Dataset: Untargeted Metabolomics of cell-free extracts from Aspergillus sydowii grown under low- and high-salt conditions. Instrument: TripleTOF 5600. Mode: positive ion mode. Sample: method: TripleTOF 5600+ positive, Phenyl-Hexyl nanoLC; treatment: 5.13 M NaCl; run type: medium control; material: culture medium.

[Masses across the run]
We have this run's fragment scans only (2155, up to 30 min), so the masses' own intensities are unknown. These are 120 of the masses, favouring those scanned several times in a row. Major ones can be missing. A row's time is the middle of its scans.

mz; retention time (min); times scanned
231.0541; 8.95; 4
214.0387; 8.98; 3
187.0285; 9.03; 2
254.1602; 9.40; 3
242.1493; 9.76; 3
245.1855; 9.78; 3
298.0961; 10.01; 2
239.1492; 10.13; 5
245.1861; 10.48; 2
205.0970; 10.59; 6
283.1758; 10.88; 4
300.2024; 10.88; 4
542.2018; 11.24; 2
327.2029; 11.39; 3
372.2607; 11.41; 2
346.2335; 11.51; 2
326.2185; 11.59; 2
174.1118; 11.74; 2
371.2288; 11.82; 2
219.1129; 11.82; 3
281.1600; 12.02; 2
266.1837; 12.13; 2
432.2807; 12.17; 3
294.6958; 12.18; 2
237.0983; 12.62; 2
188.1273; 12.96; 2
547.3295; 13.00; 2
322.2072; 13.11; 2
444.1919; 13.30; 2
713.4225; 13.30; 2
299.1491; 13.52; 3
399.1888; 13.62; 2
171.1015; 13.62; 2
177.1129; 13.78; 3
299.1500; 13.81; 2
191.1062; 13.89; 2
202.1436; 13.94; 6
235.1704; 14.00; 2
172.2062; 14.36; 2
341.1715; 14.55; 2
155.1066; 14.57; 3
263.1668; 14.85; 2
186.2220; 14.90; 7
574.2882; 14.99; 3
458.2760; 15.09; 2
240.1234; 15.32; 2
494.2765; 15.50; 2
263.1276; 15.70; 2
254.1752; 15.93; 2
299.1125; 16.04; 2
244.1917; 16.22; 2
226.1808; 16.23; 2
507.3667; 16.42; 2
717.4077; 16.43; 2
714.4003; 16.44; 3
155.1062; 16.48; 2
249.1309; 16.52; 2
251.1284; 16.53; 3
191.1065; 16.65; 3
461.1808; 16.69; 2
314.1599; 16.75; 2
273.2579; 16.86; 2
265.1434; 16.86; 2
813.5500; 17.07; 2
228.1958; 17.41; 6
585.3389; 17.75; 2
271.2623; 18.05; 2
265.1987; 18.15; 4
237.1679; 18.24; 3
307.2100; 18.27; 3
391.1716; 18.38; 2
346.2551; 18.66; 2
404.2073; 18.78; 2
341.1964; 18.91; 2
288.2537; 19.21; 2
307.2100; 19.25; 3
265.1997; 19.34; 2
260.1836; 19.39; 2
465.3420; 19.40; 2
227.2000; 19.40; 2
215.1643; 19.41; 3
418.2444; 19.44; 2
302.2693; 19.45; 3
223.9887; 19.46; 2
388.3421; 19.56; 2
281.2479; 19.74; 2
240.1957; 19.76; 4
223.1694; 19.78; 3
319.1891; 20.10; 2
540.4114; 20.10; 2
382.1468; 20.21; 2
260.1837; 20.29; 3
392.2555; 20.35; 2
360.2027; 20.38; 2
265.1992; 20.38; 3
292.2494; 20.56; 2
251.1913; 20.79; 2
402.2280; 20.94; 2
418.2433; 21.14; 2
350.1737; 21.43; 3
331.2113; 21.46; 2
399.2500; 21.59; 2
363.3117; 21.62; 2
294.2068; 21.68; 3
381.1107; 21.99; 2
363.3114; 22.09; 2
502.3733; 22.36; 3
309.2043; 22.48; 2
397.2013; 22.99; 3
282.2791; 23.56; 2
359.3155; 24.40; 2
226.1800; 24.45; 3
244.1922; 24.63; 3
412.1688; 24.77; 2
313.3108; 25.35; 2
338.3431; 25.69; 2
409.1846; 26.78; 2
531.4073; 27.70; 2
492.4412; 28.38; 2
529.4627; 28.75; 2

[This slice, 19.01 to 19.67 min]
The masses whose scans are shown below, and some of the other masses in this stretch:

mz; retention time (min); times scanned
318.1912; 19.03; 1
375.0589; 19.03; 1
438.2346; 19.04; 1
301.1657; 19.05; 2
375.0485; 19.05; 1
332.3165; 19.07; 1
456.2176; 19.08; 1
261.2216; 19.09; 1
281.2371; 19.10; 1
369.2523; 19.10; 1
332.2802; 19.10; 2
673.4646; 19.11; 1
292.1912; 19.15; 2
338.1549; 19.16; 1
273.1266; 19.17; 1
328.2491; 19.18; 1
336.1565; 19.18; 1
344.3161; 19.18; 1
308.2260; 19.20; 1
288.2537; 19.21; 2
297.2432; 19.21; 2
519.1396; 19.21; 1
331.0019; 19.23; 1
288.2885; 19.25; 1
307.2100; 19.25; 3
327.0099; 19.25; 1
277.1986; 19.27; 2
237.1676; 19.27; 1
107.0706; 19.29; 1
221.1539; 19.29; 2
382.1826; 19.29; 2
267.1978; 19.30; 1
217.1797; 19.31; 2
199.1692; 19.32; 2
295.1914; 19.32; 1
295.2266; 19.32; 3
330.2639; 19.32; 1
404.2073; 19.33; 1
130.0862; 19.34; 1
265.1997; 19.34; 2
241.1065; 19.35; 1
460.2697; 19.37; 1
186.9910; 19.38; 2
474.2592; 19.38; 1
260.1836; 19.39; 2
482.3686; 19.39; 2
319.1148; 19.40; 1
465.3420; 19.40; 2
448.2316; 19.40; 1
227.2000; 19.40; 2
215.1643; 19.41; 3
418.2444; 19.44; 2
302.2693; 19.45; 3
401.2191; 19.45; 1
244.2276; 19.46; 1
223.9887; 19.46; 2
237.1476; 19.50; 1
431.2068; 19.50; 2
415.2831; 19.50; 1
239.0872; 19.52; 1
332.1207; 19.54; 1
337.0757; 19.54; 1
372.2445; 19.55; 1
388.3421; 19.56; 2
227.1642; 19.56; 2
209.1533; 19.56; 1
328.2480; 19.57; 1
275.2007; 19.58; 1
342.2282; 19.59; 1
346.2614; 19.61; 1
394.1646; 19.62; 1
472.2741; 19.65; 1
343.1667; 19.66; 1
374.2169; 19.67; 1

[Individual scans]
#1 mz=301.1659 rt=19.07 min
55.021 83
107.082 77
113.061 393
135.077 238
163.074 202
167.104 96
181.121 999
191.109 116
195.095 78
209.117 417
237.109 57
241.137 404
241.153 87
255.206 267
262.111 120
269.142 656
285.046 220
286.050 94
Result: Precursor loses CH4O to 269.142. By mass alone: 113.061 C6H9O2+. Ranked ion formulas (unconfirmed): C16H21N4O2+ 0.11.

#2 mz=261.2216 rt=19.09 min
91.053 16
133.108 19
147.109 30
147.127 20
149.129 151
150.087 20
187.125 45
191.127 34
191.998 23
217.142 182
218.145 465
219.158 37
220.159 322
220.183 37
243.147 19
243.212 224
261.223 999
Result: Tentative composition C18H29O+. This ion alone may not settle the call.

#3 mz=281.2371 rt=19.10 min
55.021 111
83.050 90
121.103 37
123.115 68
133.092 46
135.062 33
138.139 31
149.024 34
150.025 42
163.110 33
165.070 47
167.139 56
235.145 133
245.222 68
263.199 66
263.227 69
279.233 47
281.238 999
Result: Precursor loses H2O to 263.227.

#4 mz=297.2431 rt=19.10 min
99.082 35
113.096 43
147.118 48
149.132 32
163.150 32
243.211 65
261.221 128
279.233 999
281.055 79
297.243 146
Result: The ion is C18H33O3+.
Peaks:
- 113.096 = C7H13O+
- 147.118 = C11H15+
- 243.211 = C18H27+
- 261.221 = C18H29O+
- 279.233 = C18H31O2+
- 297.243 = precursor

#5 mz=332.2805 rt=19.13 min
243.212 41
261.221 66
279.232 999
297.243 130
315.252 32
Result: Ion C18H38NO4+, likely [M+NH4]+ of C18H34O4; structure open.
Peaks:
- 243.212 = C18H27+
- 261.221 = C18H29O+
- 279.232 = C18H31O2+
- 297.243 = C18H33O3+

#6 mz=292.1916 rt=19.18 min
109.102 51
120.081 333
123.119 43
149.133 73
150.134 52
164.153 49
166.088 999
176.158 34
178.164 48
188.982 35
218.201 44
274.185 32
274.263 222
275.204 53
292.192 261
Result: [M+H]+ of C17H25NO3; a weak lead is Phe-C8:0, CCCCCCCC(=O)NC(Cc1ccccc1)C(=O)O or something close to it. A better scan would help confirm this.
Peaks:
- 109.102 = C8H13+
- 120.081 = C8H10N+
- 149.133 = C11H17+
- 166.088 = C9H12NO2+
- 292.192 = precursor
Structure candidates for C17H25NO3 [M+H]+, most likely first:
- 0.28 Phe-C8:0, CCCCCCCC(=O)NC(Cc1ccccc1)C(=O)O
- 0.04 CC(C)CCCCC(=O)NC(Cc1ccccc1)C(=O)O (in silico)
- 0.03 CCC(C)CCCC(=O)NC(Cc1ccccc1)C(=O)O (in silico)
- 0.65 something else

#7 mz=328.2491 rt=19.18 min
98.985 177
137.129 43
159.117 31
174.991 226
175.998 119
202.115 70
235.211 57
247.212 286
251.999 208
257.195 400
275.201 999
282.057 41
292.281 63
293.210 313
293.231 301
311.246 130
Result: The ion is C18H34NO4+.

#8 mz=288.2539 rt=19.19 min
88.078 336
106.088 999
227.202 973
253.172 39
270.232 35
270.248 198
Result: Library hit: Lauryl diethanolamide; C16H33NO3; [M+H]+; CCCCCCCCCCCC(=O)N(CCO)CCO. Chain, branch and double-bond positions are not determined. (Lipids and lipid-like molecules / Fatty Acyls).
Peaks:
- 227.202 = C14H27O2+

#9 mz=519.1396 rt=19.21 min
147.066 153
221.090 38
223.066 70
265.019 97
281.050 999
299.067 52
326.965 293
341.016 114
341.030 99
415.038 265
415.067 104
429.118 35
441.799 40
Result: Reads as siloxane background ion.

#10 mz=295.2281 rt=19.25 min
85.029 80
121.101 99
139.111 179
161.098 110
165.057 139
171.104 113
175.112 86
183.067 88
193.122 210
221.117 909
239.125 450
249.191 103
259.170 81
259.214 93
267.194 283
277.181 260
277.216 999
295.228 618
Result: Tentative composition C18H31O3+.

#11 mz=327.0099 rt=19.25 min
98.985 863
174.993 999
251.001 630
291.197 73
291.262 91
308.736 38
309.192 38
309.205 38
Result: Tentative composition C9H19Cl3O4P+.

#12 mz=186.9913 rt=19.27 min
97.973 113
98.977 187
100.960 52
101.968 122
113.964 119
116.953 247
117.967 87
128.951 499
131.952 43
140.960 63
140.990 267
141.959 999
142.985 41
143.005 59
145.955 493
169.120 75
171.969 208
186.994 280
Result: Reads as inorganic or metal-containing ion.

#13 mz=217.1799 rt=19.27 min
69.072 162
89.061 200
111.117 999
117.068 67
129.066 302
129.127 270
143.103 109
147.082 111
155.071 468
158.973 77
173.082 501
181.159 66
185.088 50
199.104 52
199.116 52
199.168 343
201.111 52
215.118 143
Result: Ion C12H25O3+, likely [M+H]+ of C12H24O3; structure open.

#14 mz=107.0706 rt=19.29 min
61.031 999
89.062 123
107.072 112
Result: Ion C4H11O3+, likely [M+H]+ of C4H10O3; structure open. Much of the strong signal is not assigned to this ion.

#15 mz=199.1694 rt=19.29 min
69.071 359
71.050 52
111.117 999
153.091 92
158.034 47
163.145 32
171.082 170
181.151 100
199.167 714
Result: By mass alone: 111.117 C8H15+, 71.050 C4H7O+.

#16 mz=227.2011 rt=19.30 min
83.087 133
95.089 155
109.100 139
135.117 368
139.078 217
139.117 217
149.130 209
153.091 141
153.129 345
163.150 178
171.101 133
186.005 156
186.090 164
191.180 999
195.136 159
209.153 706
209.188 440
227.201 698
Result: Ion C14H27O2+, likely [M+H]+ of C14H26O2; structure open.

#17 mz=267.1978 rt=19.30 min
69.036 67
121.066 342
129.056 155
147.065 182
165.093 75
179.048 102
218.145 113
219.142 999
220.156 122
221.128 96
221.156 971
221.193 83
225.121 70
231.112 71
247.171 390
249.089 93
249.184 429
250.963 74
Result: Tentative composition C16H27O3+. This spectrum alone may not be enough to confirm it.

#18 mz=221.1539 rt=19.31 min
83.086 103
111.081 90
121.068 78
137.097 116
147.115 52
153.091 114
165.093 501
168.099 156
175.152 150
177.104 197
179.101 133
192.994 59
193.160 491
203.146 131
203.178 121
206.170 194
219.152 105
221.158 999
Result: Precursor loses CO to 193.160, C5H8 to 153.091. By mass alone: 137.097 C9H13O+, 83.086 C6H11+.

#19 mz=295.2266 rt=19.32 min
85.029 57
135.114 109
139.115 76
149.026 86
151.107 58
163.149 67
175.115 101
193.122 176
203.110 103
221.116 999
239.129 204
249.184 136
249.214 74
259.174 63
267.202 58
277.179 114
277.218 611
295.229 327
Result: The ion is C18H31O3+. A better scan would help confirm this.

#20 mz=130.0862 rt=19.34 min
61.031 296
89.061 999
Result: The ion is C6H12NO2+.
Peaks:
- 89.061 = C4H9O2+

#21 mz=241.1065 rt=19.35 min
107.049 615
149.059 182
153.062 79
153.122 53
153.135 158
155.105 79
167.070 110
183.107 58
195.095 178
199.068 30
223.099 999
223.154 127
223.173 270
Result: Tentative composition C12H17O5+.
Peaks:
- 107.049 = C7H7O+
- 223.099 = C12H15O4+

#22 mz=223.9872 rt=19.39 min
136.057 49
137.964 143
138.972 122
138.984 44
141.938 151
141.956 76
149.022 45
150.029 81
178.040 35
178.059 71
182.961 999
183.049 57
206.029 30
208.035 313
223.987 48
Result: Reads as inorganic or metal-containing ion.

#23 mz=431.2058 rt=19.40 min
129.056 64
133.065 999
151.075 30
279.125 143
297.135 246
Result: Ion C24H31O7+, likely [M+H]+ of C24H30O7; structure open. Likely class: Benzene and substituted derivatives.
Peaks:
- 129.056 = C6H9O3+
- 133.065 = C9H9O+
- 279.125 = C15H19O5+
- 297.135 = C15H21O6+

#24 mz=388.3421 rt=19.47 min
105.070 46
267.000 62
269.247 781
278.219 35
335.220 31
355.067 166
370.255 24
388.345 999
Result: The ion is C22H46NO4+.
Peaks:
- 105.070 = C8H9+
- 269.247 = C17H33O2+
- 388.345 = precursor

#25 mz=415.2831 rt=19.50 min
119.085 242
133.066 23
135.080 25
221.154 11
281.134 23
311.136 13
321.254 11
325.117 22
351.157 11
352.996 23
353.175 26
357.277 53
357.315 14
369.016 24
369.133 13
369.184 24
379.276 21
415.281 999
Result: Tentative composition C24H40NaO4+.
Peaks:
- 119.085 = C9H11+
- 133.066 = C9H9O+
- 135.080 = C9H11O+
- 221.154 = C14H21O2+
- 357.277 = C22H38NaO2+
- 415.281 = precursor
Structure candidates for C24H40O4 [M+Na]+, most likely first:
- 0.19 Deoxycholic acid, CC(CCC(=O)O)C1CCC2C3CCC4CC(O)CCC4(C)C3CC(O)C12C
- 0.11 ChenoDeoxyCholic acid, CC(CCC(=O)O)C1CCC2C3C(O)CC4CC(O)CCC4(C)C3CCC12C
- 0.70 something else

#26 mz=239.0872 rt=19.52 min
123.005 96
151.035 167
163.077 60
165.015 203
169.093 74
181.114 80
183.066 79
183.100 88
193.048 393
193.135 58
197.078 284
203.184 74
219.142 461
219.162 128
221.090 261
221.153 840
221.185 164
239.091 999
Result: Precursor loses C2H2O to 197.078.

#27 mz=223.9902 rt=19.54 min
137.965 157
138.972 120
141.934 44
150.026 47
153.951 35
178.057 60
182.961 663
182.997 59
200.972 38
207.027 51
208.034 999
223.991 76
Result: Reads as inorganic or metal-containing ion.

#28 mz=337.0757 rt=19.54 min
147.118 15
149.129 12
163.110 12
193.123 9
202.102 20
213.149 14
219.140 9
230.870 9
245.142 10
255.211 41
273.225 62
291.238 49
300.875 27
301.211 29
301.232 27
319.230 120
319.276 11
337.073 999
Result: By mass alone: 147.118 C11H15+.

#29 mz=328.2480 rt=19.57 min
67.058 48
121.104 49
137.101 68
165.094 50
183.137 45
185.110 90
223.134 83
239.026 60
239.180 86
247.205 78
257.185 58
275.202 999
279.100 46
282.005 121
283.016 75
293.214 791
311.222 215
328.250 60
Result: The ion is C18H34NO4+.
Peaks:
- 239.180 = C18H23+
- 247.205 = C17H27O+
- 275.202 = C18H27O2+
- 293.214 = C18H29O3+
- 311.222 = C18H31O4+
- 328.250 = precursor

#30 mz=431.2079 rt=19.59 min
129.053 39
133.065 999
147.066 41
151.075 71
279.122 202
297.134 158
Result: Ion C24H31O7+, likely [M+H]+ of C24H30O7; structure open. Likely class: Benzene and substituted derivatives.
Peaks:
- 133.065 = C9H9O+
- 147.066 = C6H11O4+
- 151.075 = C9H11O2+
- 279.122 = C15H19O5+
- 297.134 = C15H21O6+

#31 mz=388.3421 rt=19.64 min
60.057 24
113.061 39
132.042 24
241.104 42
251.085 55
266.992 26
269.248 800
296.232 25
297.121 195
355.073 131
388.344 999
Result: Ranked ion formulas (unconfirmed): C22H46NO4+ 0.21.

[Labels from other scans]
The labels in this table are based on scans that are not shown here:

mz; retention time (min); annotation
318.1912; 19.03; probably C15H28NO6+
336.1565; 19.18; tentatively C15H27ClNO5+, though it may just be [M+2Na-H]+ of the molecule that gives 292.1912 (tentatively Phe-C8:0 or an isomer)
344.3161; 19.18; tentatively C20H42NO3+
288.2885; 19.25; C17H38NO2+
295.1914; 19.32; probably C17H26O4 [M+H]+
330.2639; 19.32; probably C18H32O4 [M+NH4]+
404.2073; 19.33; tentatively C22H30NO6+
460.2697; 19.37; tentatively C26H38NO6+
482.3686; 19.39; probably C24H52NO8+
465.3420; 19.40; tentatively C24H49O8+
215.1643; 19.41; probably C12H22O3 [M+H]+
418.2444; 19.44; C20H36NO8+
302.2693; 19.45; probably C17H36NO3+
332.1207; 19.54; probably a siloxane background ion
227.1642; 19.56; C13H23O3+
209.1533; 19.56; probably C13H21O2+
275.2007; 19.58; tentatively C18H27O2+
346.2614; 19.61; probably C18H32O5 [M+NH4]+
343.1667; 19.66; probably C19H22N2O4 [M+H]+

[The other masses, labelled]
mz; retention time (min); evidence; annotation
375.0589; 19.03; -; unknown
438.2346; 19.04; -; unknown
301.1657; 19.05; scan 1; unknown
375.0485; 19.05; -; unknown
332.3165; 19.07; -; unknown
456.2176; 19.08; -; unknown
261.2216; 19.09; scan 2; tentatively C18H29O+
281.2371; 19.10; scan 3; unknown
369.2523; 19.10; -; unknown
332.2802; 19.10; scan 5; probably C18H34O4 [M+NH4]+
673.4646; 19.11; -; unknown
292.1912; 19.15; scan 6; tentatively Phe-C8:0 or an isomer, C17H25NO3 [M+H]+
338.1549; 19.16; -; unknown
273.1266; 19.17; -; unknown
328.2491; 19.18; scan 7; probably C18H34NO4+
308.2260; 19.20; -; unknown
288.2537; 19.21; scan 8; putatively Lauryl diethanolamide or an isomer, C16H33NO3 [M+H]+, usually a lab contaminant
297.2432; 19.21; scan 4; C18H33O3+
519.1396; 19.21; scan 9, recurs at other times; probably a siloxane background ion (perhaps background, or a peak's tail)
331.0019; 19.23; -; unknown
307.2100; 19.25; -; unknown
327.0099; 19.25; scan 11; tentatively C9H19Cl3O4P+
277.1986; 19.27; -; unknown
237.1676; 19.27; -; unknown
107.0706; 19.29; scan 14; probably C4H10O3 [M+H]+ (the spectrum may be mixed)
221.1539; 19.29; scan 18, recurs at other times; unknown (perhaps background, or a peak's tail)
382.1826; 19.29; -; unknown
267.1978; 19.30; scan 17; tentatively C16H27O3+
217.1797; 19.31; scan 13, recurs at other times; probably C12H24O3 [M+H]+ (perhaps background, or a peak's tail)
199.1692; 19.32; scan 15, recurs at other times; unknown (perhaps background, or a peak's tail)
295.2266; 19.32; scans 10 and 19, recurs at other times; tentatively C18H31O3+ (perhaps background, or a peak's tail)
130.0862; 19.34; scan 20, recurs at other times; C6H12NO2+ (perhaps background, or a peak's tail)
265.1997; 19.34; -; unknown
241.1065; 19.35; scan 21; tentatively C12H17O5+
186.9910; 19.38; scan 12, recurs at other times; probably an inorganic or metal-containing ion (perhaps background, or a peak's tail)
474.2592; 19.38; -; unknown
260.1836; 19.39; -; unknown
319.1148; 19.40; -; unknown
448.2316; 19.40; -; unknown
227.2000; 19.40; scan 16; probably C14H26O2 [M+H]+
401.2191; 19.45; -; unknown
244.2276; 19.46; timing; probably [M+NH4]+ of the molecule that gives 227.2000 (C14H26O2)
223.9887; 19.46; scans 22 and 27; probably an inorganic or metal-containing ion
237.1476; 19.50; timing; probably [M+Na]+ of the molecule that gives 215.1643 (C12H22O3)
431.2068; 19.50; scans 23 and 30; probably C24H30O7 [M+H]+
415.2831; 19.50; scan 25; tentatively C24H40NaO4+
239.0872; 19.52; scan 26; unknown
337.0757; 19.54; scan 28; unknown
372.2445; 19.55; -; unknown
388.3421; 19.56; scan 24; C22H46NO4+
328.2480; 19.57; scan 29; C18H34NO4+
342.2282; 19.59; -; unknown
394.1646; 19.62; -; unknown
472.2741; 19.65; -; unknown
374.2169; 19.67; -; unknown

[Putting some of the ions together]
- At 19.40 min, 2 masses probably come from one molecule, C14H26O2: 227.2000 [M+H]+ and 244.2276 [M+NH4]+.
- At 19.41 min, 2 masses probably come from one molecule, C12H22O3: 215.1643 [M+H]+ and 237.1476 [M+Na]+.